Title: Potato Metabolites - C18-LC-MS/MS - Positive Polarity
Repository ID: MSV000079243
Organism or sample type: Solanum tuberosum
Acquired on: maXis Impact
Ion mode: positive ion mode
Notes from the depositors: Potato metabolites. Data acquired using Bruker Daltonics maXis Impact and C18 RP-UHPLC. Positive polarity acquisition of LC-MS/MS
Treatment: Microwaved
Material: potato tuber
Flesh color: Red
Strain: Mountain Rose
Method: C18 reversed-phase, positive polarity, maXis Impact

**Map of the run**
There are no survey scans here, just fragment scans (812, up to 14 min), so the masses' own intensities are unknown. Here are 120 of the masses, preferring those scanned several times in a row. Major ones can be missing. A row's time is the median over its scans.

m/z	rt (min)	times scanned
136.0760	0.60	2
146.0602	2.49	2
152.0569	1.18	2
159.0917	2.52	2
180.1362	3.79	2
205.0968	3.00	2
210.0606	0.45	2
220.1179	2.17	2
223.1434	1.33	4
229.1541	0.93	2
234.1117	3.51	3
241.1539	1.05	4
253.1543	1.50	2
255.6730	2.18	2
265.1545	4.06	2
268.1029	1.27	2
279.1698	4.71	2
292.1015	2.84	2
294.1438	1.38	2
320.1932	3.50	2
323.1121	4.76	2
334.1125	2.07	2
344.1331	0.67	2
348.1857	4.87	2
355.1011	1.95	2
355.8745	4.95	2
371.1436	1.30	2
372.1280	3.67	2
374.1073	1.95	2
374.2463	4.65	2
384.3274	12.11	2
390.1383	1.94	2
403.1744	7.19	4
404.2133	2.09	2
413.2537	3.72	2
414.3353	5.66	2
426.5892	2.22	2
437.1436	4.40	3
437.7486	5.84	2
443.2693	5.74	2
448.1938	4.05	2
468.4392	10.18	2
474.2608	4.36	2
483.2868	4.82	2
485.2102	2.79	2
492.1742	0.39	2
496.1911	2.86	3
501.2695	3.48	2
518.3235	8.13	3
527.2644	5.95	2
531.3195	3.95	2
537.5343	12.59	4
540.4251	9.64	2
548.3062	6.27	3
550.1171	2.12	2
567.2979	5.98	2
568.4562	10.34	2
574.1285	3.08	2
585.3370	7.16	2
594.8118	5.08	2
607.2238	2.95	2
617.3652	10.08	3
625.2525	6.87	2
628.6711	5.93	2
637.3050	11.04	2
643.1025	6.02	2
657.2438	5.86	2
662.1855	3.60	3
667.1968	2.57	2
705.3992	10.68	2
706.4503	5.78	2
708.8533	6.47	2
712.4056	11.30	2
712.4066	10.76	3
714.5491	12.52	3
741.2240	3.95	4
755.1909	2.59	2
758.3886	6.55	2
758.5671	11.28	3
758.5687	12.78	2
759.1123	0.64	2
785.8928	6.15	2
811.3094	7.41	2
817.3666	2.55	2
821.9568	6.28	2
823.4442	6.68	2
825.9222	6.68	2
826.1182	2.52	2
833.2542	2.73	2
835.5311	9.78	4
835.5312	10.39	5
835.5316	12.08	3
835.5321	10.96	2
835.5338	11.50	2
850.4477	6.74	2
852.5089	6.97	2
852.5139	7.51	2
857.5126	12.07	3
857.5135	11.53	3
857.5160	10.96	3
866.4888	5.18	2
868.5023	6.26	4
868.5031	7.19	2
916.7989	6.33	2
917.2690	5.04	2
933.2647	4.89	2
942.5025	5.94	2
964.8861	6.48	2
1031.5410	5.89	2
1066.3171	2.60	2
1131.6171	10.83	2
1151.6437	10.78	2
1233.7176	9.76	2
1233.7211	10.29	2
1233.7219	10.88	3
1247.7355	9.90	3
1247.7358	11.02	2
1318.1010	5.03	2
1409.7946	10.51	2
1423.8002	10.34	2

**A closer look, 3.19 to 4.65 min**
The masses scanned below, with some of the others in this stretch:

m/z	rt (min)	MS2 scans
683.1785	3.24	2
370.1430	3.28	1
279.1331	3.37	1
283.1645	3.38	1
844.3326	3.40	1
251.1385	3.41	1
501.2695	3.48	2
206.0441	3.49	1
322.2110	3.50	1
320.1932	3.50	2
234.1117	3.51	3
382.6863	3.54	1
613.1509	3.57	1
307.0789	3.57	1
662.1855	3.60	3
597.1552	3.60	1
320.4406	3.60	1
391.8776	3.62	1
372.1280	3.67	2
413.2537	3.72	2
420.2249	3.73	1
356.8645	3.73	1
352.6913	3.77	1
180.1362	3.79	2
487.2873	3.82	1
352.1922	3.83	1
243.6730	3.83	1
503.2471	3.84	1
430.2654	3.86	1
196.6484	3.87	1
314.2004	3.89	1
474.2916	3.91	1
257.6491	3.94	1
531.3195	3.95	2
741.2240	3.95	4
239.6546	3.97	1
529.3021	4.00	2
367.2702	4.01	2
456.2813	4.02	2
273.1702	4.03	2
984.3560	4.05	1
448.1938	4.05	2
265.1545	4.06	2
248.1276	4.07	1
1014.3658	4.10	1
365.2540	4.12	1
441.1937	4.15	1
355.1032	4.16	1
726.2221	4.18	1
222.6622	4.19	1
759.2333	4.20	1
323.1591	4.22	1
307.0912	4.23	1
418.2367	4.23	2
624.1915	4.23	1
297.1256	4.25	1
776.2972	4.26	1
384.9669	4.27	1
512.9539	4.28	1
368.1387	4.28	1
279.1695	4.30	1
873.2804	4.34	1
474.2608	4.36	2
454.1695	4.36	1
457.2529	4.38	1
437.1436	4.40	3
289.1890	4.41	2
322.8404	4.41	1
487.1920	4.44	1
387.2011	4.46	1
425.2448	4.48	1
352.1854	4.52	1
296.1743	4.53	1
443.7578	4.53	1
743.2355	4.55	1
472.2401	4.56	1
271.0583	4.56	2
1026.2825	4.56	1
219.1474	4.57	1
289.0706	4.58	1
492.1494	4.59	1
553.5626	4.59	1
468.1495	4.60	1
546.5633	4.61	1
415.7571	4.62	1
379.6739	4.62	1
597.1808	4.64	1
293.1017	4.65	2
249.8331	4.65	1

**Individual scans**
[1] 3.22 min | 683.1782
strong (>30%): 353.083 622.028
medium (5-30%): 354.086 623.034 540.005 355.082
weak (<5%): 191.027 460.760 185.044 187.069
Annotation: Composition C28H36NaO18+; not identified further. Class: Organooxygen compounds.
Annotated peaks: 355.082 C19H15O7+

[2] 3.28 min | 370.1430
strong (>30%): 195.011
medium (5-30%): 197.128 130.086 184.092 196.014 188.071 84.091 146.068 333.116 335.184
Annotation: Candidate ion formulas, none certain: C16H24N3O5S+ 0.10. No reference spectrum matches.

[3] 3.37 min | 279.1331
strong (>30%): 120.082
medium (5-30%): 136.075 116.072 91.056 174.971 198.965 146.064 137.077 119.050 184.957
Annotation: Tentative composition C14H19N2O4+. The call may need more than this one scan.

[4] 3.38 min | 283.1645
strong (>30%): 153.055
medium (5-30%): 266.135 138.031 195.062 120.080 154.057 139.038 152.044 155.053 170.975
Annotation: Likely formula C14H22N2O4 ([M+H]+, ion C14H23N2O4+).
Annotated peaks: 120.080 C8H10N+; 138.031 C7H6O3+•; 153.055 C8H9O3+

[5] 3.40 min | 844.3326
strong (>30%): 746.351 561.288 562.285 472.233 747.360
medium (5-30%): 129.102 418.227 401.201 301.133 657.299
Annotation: Composition C31H55N7O18P+; not identified further.
Annotated peaks: 129.102 C6H13N2O+

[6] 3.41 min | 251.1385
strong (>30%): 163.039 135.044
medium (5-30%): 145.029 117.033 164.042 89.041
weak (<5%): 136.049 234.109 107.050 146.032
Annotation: [M+H]+ of C13H18N2O3, probably Caffeoyl putrescin, NCCCCNC(=O)C=Cc1ccc(O)c(O)c1. Class: Cinnamic acids and derivatives.
Annotated peaks: 117.033 C8H5O+; 135.044 C8H7O2+ from *C=Cc1ccc(O)c(O)c1; 163.039 C9H7O3+ caffeoyl acylium
Candidates for C13H18N2O3 [M+H]+, with the chance of each: Caffeoyl putrescin, NCCCCNC(=O)C=Cc1ccc(O)c(O)c1 0.88; something else 0.12

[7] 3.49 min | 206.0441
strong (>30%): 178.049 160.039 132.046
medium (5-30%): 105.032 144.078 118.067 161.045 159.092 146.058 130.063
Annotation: Composition C10H8NO4+; not identified further. This scan alone may not settle the call.
Annotated peaks: 160.039 C9H6NO2+ (CH2O2 lost); 178.049 C9H8NO3+ (CO lost)
Candidates for C10H7NO4 [M+H]+, with the chance of each: xanthurenic acid, O=C(O)c1cc(O)c2cccc(O)c2n1 0.09; 6-hydroxykynurenic acid, O=C(O)c1cc(=O)c2cc(O)ccc2[nH]1 0.03; something else 0.88

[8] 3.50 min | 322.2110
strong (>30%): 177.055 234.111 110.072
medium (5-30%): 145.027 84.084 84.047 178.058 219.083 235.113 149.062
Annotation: Tentative composition C17H28N3O3+.
Annotated peaks: 177.055 C10H9O3+; 234.111 C13H16NO3+ (C4H12N2 lost)
Candidates for C17H27N3O3 [M+H]+, with the chance of each: COc1cc(C=CC(=O)NCCCNCCCCN)ccc1O (in silico) 0.11; COc1cc(C=CC(=O)NCCCCNCCCN)ccc1O 0.04; something else 0.85

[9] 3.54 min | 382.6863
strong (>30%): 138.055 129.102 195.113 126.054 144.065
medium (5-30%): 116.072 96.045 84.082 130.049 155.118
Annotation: By mass alone: 130.049 C5H8NO3+, 96.045 C5H6NO+. Formula: undetermined. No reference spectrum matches.

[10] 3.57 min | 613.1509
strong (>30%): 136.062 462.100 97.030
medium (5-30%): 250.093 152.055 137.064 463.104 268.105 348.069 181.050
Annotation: Likely formula C20H25N10O11P ([M+H]+, ion C20H26N10O11P+). Class: Purine nucleotides.
Annotated peaks: 136.062 C5H6N5+; 152.055 C4H10NO5+
Candidates for C20H25N10O11P [M+H]+, with the chance of each: Nc1nc2c(ncn2C2OC(CO)C(O)C2OP(=O)(O)OCC2OC(n3cnc4c(N)ncnc43)C(O)C2O)c(=O)[nH]1 0.24; Nc1nc2c(ncn2C2OC(COP(=O)(O)OC3C(CO)OC(n4cnc5c(N)ncnc54)C3O)C(O)C2O)c(=O)[nH]1 0.17; Nc1nc2c(ncn2C2OC(CO)C(OP(=O)(O)OCC3OC(n4cnc5c(N)ncnc54)C(O)C3O)C2O)c(=O)[nH]1 0.07; Nc1nc2c(ncn2C2OC(COP(=O)(O)OCC3OC(n4cnc5c(N)ncnc54)C(O)C3O)C(O)C2O)c(=O)[nH]1 0.03; something else 0.49

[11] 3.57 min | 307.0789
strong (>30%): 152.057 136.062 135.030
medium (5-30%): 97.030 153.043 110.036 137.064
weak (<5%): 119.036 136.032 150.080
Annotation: Formula: undetermined. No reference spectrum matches.

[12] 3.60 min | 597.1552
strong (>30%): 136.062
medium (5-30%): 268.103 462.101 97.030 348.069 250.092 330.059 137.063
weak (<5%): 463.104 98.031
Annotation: Tentatively Nc1ncnc2c1ncn2C1OC(COP(=O)(O)OC2C(CO)OC(n3cnc4c(N)ncnc43)C2O)C(O)C1O or a related isomer (C20H25N10O10P, [M+H]+). Class: Purine nucleotides.
Annotated peaks: 136.062 C5H6N5+
Candidates for C20H25N10O10P [M+H]+, with the chance of each: Nc1ncnc2c1ncn2C1OC(COP(=O)(O)OC2C(CO)OC(n3cnc4c(N)ncnc43)C2O)C(O)C1O 0.28; Nc1ncnc2c1ncn2C1OC(COP(=O)(O)OC2C(O)C(CO)OC2n2cnc3c(N)ncnc32)C(O)C1O 0.18; Nc1ncnc2c1ncn2C1OC(COP(=O)(O)OCC2OC(n3cnc4c(N)ncnc43)C(O)C2O)C(O)C1O 0.03; Nc1ncnc2c1ncn2C1OC(CO)C(OP(=O)(O)OC2C(CO)OC(n3cnc4c(N)ncnc43)C2O)C1O 0.03; something else 0.48

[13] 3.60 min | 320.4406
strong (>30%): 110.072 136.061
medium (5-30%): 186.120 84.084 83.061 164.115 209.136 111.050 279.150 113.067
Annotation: By mass alone: 83.061 C4H7N2+. Formula: undetermined. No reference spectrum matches.

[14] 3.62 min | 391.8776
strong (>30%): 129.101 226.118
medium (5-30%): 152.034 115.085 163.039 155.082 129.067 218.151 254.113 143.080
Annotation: Formula: undetermined. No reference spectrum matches.

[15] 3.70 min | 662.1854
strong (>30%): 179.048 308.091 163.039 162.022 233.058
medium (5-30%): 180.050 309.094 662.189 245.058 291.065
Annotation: Composition C26H36N3O15S+; not identified further. Class: Carboxylic acids and derivatives.
Annotated peaks: 162.022 C5H8NO3S+; 163.039 C9H7O3+; 662.189 precursor

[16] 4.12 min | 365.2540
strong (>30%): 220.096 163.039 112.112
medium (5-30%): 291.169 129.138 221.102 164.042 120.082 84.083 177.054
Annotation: Likely formula C19H32N4O3 ([M+H]+, ion C19H33N4O3+).
Annotated peaks: 112.112 C7H14N+; 129.138 C7H17N2+; 163.039 C9H7O3+; 177.054 C10H9O3+; 220.096 C12H14NO3+; 291.169 C16H23N2O3+ (C3H10N2 lost)
Candidates for C19H32N4O3 [M+H]+, with the chance of each: COC(=O)c1ccc(C(=O)NCCCNCCCCNCCCN)cc1 0.21; NCCCNCCCCNCCCNC(=O)C=Cc1ccc(O)c(O)c1 (in silico) 0.15; something else 0.64

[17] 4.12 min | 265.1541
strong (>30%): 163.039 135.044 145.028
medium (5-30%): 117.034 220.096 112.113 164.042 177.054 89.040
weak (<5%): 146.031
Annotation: Likely formula C14H20N2O3 ([M+H]+, ion C14H21N2O3+). Class: Cinnamic acids and derivatives.
Annotated peaks: 112.113 C7H14N+; 117.034 C8H5O+; 135.044 C8H7O2+; 145.028 C9H5O2+; 163.039 C9H7O3+; 177.054 C10H9O3+ (C4H12N2 lost); 220.096 C12H14NO3+ (C2H7N lost)
Candidates for C14H20N2O3 [M+H]+, with the chance of each: N-(5-aminopentyl)-3-(3,4-dihydroxyphenyl)prop-2-enamide, NCCCCCNC(=O)C=Cc1ccc(O)c(O)c1 (in silico) 0.21; something else 0.79

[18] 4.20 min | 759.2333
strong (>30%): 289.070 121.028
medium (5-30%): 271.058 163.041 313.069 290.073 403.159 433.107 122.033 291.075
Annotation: Likely formula C33H42O20 ([M+H]+, ion C33H43O20+). Class: Flavonoids.
Annotated peaks: 121.028 C7H5O2+; 271.058 C15H11O5+; 289.070 C15H13O6+; 313.069 C17H13O6+; 403.159 C18H27O10+

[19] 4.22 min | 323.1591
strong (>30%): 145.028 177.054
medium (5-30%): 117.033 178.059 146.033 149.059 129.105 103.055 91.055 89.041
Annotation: Likely formula C16H22N2O5 ([M+H]+, ion C16H23N2O5+).
Annotated peaks: 91.055 C7H7+; 103.055 C8H7+; 117.033 C8H5O+; 145.028 C9H5O2+; 149.059 C9H9O2+; 177.054 C10H9O3+

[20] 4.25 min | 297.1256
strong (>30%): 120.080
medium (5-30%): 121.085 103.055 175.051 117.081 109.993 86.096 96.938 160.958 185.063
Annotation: Likely formula C14H20N2O3S ([M+H]+, ion C14H21N2O3S+). Class: Carboxylic acids and derivatives.
Annotated peaks: 86.096 C5H12N+; 103.055 C8H7+; 120.080 C8H10N+; 185.063 C9H13O2S+
Candidates for C14H20N2O3S [M+H]+, with the chance of each: H-Phe-Met-OH, CSCCC(NC(=O)C(N)Cc1ccccc1)C(=O)O 0.21; something else 0.79

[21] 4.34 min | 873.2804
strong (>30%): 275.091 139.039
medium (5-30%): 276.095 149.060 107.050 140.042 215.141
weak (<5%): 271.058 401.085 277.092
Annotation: Composition C42H49O20+; not identified further.
Annotated peaks: 107.050 C7H7O+; 139.039 C7H7O3+; 149.060 C9H9O2+; 275.091 C15H15O5+

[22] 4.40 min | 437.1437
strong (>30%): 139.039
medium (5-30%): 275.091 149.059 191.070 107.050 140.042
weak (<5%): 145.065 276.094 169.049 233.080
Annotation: [M+H]+ of C21H24O10; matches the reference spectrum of OCC1OC(Oc2cc(O)c3c(c2)OC(c2ccc(O)cc2)C(O)C3)C(O)C(O)C1O. Isomers are not excluded. Class: Flavonoids.
Annotated peaks: 107.050 C7H7O+; 139.039 C7H7O3+; 145.065 C10H9O+; 149.059 C9H9O2+; 169.049 C8H9O4+; 191.070 C11H11O3+; 233.080 C13H13O4+; 275.091 C15H15O5+

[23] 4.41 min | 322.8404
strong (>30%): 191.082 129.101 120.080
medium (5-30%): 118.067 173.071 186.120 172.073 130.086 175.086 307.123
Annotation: Formula: undetermined. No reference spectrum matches.

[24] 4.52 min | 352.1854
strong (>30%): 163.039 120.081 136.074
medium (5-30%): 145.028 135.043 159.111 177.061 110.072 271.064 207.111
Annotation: Likely formula C17H25N3O5 ([M+H]+, ion C17H26N3O5+). This scan alone may not settle the call.
Annotated peaks: 110.072 C5H8N3+; 120.081 C8H10N+; 135.043 C8H7O2+; 145.028 C9H5O2+; 163.039 C9H7O3+; 207.111 C11H15N2O2+
Candidates for C17H25N3O5 [M+H]+, with the chance of each: Val-Ser-Phe, CC(C)C(N)C(=O)NC(CO)C(=O)NC(Cc1ccccc1)C(=O)O 0.10; Ser-Val-Phe, CC(C)C(NC(=O)C(N)CO)C(=O)NC(Cc1ccccc1)C(=O)O 0.08; Phe-Ser-Val, CC(C)C(NC(=O)C(CO)NC(=O)C(N)Cc1ccccc1)C(=O)O 0.04; CCCC(N)C(=O)NC(CO)C(=O)NC(Cc1ccccc1)C(=O)O (in silico) 0.03; something else 0.75

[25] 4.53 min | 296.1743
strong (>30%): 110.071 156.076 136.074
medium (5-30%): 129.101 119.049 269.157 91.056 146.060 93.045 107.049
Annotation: By mass alone: 93.045 C5H5N2+. Formula: undetermined. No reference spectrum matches.

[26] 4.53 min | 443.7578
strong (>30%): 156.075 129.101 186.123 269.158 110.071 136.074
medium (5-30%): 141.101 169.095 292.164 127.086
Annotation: By mass alone: 110.071 C5H8N3+. Formula: undetermined. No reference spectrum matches.

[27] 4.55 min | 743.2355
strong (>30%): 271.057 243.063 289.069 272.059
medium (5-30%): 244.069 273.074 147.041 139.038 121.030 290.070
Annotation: Tentative composition C33H43O19+. This scan alone may not settle the call.

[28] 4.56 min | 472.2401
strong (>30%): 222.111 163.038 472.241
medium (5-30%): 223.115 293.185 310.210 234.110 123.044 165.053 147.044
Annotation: Tentatively O=C(C=Cc1ccc(O)c(O)c1)NCCCCNCCCNC(=O)CCc1ccc(O)c(O)c1 (C25H33N3O6, [M+H]+).
Annotated peaks: 123.044 C7H7O2+; 147.044 C9H7O2+; 163.038 C9H7O3+; 165.053 C7H7N3O2+•; 293.185 C16H25N2O3+; 472.241 precursor
Candidates for C25H33N3O6 [M+H]+, with the chance of each: O=C(C=Cc1ccc(O)c(O)c1)NCCCCNCCCNC(=O)CCc1ccc(O)c(O)c1 0.53; something else 0.47

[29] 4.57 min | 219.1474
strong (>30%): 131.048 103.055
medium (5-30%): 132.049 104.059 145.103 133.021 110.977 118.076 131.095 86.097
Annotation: By mass alone: 86.097 C5H12N+. Formula: undetermined. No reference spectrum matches.

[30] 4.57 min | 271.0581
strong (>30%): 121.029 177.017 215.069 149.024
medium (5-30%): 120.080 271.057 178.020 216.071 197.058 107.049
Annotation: Mass differences fit C2H2O3 to 197.058. By mass alone: 120.080 C8H10N+. Formula: undetermined. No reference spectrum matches.

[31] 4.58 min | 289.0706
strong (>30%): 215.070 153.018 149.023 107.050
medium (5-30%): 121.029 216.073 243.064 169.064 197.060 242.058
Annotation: Neutral formula C15H12O6 ([M+H]+); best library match Dihydrokaempferol, SMILES O=C1c2c(O)cc(O)cc2OC(c2ccc(O)cc2)C1O. Alternative with the same formula: O=C1C(O)c2c(O)cc(O)cc2OC1c1ccc(O)cc1. (Phenylpropanoids and polyketides / Flavonoids).
Annotated peaks: 107.050 C7H7O+; 121.029 C7H5O2+; 149.023 C8H5O3+; 153.018 C7H5O4+; 169.064 C12H9O+; 197.060 C13H9O2+ (C2H4O4 lost); 215.070 C13H11O3+ (C2H2O3 lost); 243.064 C14H11O4+ (CH2O2 lost)

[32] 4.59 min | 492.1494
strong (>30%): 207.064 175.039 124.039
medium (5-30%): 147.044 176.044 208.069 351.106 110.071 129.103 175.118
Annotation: Likely formula C23H25NO11 ([M+H]+, ion C23H26NO11+). Class: Cinnamic acids and derivatives.
Annotated peaks: 124.039 C6H6NO2+; 147.044 C9H7O2+; 175.039 C10H7O3+; 207.064 C11H11O4+; 351.106 C17H19O8+
Candidates for C23H25NO11 [M+H]+, with the chance of each: COc1cc(C=CC(=O)OCC2OC(OC(=O)c3cccnc3)C(O)C(O)C2O)cc(OC)c1O (in silico) 0.22; something else 0.78

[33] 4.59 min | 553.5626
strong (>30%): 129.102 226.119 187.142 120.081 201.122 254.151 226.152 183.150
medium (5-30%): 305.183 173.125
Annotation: By mass alone: 120.081 C8H10N+. Formula: undetermined. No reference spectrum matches.

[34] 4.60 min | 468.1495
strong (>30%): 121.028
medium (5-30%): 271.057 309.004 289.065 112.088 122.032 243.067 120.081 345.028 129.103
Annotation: Tentative composition C21H26NO11+.
Annotated peaks: 121.028 C7H5O2+; 243.067 C17H9NO+•

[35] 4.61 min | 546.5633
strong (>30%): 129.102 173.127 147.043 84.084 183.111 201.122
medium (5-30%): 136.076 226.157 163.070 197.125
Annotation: By mass alone: 136.076 C8H10NO+. Formula: undetermined. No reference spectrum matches.

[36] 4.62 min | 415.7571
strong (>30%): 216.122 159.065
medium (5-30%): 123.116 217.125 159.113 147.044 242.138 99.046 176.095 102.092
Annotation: By mass alone: 123.116 C9H15+, 102.092 C5H12NO+. Formula: undetermined. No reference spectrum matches.

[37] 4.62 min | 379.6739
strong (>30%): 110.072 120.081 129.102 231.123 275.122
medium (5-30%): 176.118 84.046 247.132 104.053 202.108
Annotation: By mass alone: 120.081 C8H10N+. Formula: undetermined. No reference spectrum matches.

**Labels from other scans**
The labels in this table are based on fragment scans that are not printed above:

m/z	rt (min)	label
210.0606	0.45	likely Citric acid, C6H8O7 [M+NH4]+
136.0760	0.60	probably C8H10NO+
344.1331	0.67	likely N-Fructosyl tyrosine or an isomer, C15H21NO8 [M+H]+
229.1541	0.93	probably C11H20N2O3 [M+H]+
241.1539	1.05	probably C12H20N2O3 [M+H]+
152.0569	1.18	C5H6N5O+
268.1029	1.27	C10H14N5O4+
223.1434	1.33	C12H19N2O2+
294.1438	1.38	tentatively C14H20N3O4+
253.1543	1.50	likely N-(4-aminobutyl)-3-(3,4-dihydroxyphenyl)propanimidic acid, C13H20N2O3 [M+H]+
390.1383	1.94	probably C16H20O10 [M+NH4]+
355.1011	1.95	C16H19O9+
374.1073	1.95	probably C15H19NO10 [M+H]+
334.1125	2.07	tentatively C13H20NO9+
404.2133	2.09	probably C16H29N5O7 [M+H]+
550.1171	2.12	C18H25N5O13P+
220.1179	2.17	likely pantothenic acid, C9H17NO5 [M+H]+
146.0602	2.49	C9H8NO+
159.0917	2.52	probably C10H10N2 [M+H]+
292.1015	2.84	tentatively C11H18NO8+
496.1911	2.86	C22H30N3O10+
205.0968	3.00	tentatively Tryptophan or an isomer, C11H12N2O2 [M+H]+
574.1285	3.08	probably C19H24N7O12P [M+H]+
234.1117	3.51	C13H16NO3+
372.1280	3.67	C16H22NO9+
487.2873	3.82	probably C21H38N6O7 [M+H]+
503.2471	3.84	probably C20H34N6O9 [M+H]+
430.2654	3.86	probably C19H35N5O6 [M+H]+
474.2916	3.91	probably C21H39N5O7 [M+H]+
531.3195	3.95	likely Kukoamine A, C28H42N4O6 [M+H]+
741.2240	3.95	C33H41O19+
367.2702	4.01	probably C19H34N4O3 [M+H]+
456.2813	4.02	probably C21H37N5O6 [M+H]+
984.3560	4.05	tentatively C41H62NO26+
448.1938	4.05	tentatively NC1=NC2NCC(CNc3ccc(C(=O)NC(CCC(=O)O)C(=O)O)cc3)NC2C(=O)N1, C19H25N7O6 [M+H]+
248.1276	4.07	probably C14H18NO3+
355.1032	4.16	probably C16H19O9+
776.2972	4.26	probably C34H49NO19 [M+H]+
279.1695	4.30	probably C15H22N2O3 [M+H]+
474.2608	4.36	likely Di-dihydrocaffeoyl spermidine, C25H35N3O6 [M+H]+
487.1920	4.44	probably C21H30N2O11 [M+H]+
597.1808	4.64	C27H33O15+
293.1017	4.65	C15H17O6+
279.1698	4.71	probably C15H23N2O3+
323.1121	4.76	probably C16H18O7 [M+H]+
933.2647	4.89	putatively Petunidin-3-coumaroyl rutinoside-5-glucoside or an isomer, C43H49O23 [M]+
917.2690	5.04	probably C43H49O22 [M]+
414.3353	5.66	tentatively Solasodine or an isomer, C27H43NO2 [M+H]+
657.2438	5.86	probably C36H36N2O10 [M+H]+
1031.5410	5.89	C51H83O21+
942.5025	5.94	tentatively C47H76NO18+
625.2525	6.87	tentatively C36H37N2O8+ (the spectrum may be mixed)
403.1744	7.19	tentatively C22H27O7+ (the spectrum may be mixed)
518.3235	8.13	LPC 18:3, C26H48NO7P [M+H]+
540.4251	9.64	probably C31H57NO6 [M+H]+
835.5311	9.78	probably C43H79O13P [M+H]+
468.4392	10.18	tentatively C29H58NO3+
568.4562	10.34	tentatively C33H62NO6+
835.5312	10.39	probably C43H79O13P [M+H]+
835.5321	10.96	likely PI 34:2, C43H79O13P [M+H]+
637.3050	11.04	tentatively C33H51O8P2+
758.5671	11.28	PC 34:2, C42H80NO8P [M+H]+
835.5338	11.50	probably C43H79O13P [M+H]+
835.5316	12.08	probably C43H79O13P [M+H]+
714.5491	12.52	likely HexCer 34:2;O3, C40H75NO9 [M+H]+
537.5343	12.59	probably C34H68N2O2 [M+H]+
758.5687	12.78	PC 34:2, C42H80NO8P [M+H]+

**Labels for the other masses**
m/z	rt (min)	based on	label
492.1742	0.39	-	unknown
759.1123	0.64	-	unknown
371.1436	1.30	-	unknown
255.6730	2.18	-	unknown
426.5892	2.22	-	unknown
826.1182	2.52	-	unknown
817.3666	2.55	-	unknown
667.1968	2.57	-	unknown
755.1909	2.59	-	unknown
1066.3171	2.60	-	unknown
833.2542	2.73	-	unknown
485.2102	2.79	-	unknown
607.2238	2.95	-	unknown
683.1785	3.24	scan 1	C28H36NaO18+
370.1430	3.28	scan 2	unknown
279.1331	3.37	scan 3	tentatively C14H19N2O4+
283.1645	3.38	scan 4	probably C14H22N2O4 [M+H]+
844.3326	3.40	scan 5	C31H55N7O18P+
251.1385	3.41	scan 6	likely Caffeoyl putrescin, C13H18N2O3 [M+H]+
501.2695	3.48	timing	probably [2M+H]+ of the molecule that gives 251.1385 (likely Caffeoyl putrescin)
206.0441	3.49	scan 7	probably C10H8NO4+
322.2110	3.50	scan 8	tentatively C17H28N3O3+
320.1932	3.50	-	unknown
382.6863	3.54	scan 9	unknown
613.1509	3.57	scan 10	probably C20H25N10O11P [M+H]+
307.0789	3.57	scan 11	unknown
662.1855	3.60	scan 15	C26H36N3O15S+
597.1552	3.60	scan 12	tentatively Nc1ncnc2c1ncn2C1OC(COP(=O)(O)OC2C(CO)OC(n3cnc4c(N)ncnc43)C2O)C(O)C1O or an isomer, C20H25N10O10P [M+H]+
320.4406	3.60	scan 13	unknown
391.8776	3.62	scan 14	unknown
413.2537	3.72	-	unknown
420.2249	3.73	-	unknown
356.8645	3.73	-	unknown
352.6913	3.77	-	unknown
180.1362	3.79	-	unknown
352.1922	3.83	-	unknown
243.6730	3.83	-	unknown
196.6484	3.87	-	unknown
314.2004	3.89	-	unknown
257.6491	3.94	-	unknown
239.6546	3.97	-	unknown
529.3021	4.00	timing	probably [2M+H]+ of the molecule that gives 265.1545 (C14H20N2O3)
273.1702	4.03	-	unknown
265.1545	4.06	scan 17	probably C14H20N2O3 [M+H]+
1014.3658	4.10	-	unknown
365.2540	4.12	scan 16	probably C19H32N4O3 [M+H]+
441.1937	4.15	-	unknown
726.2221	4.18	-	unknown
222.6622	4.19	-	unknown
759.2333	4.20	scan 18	probably C33H42O20 [M+H]+
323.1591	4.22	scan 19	probably C16H22N2O5 [M+H]+
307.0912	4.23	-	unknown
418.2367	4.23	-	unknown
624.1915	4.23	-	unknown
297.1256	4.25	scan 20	probably C14H20N2O3S [M+H]+
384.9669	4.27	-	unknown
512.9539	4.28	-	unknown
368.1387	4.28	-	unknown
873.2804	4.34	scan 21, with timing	probably [2M+H]+ of the molecule that gives 437.1436 (C21H24O10)
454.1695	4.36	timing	probably [M+NH4]+ of the molecule that gives 437.1436 (C21H24O10)
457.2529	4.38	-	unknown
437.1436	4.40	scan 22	putatively OCC1OC(Oc2cc(O)c3c(c2)OC(c2ccc(O)cc2)C(O)C3)C(O)C(O)C1O or an isomer, C21H24O10 [M+H]+
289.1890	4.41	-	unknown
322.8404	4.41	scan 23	unknown
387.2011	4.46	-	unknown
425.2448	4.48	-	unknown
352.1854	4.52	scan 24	probably C17H25N3O5 [M+H]+
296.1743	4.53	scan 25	unknown
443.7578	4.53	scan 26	unknown
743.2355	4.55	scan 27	tentatively C33H43O19+
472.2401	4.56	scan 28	tentatively O=C(C=Cc1ccc(O)c(O)c1)NCCCCNCCCNC(=O)CCc1ccc(O)c(O)c1, C25H33N3O6 [M+H]+
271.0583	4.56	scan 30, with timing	probably [M+H-H2O]+ of the molecule that gives 289.0706 (putatively Dihydrokaempferol or an isomer)
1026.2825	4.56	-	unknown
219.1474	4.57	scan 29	unknown
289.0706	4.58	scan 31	putatively Dihydrokaempferol or an isomer, C15H12O6 [M+H]+
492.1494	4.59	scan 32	probably C23H25NO11 [M+H]+
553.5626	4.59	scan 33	unknown
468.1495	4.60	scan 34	tentatively C21H26NO11+
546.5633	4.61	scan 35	unknown
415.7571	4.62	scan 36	unknown
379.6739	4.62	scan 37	unknown
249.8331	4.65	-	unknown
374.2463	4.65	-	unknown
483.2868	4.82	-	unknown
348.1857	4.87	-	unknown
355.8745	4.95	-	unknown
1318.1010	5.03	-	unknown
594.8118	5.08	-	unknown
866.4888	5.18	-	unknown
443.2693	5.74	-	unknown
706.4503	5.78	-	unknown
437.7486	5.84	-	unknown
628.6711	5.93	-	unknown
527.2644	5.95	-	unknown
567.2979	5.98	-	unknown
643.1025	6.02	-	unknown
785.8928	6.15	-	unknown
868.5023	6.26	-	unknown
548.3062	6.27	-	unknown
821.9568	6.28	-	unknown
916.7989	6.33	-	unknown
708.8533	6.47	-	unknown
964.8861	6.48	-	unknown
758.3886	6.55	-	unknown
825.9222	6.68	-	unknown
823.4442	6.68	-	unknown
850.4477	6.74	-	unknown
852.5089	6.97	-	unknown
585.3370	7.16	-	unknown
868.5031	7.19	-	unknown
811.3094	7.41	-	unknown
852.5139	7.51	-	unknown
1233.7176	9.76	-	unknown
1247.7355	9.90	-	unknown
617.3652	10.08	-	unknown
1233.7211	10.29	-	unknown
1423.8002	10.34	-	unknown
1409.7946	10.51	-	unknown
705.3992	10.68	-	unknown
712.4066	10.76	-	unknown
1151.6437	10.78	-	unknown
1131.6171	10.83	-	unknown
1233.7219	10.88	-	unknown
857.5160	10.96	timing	probably [M+Na]+ of the molecule that gives 835.5321 (likely PI 34:2)
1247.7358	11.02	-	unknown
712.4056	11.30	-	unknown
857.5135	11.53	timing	probably [M+Na]+ of the molecule that gives 835.5338 (C43H79O13P)
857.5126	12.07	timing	probably [M+Na]+ of the molecule that gives 835.5316 (C43H79O13P)
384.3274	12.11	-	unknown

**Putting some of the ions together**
- At 3.41 min, 2 masses probably come from one molecule, likely Caffeoyl putrescin (C13H18N2O3): 251.1385 [M+H]+ and 501.2695 [2M+H]+.
- At 4.06 min, 2 masses probably come from one molecule, C14H20N2O3: 265.1545 [M+H]+ and 529.3021 [2M+H]+.
- At 4.40 min, 3 masses probably come from one molecule, putatively OCC1OC(Oc2cc(O)c3c(c2)OC(c2ccc(O)cc2)C(O)C3)C(O)C(O)C1O or an isomer (C21H24O10): 437.1436 [M+H]+, 454.1695 [M+NH4]+ and 873.2804 [2M+H]+.
- At 4.58 min, 2 masses probably come from one molecule, putatively Dihydrokaempferol or an isomer (C15H12O6): 289.0706 [M+H]+ and 271.0583 [M+H-H2O]+.
- At 10.96 min, 2 masses probably come from one molecule, likely PI 34:2 (C43H79O13P): 835.5321 [M+H]+ and 857.5160 [M+Na]+.
- At 11.50 min, 2 masses probably come from one molecule, C43H79O13P: 835.5338 [M+H]+ and 857.5135 [M+Na]+.
- At 12.08 min, 2 masses probably come from one molecule, C43H79O13P: 835.5316 [M+H]+ and 857.5126 [M+Na]+.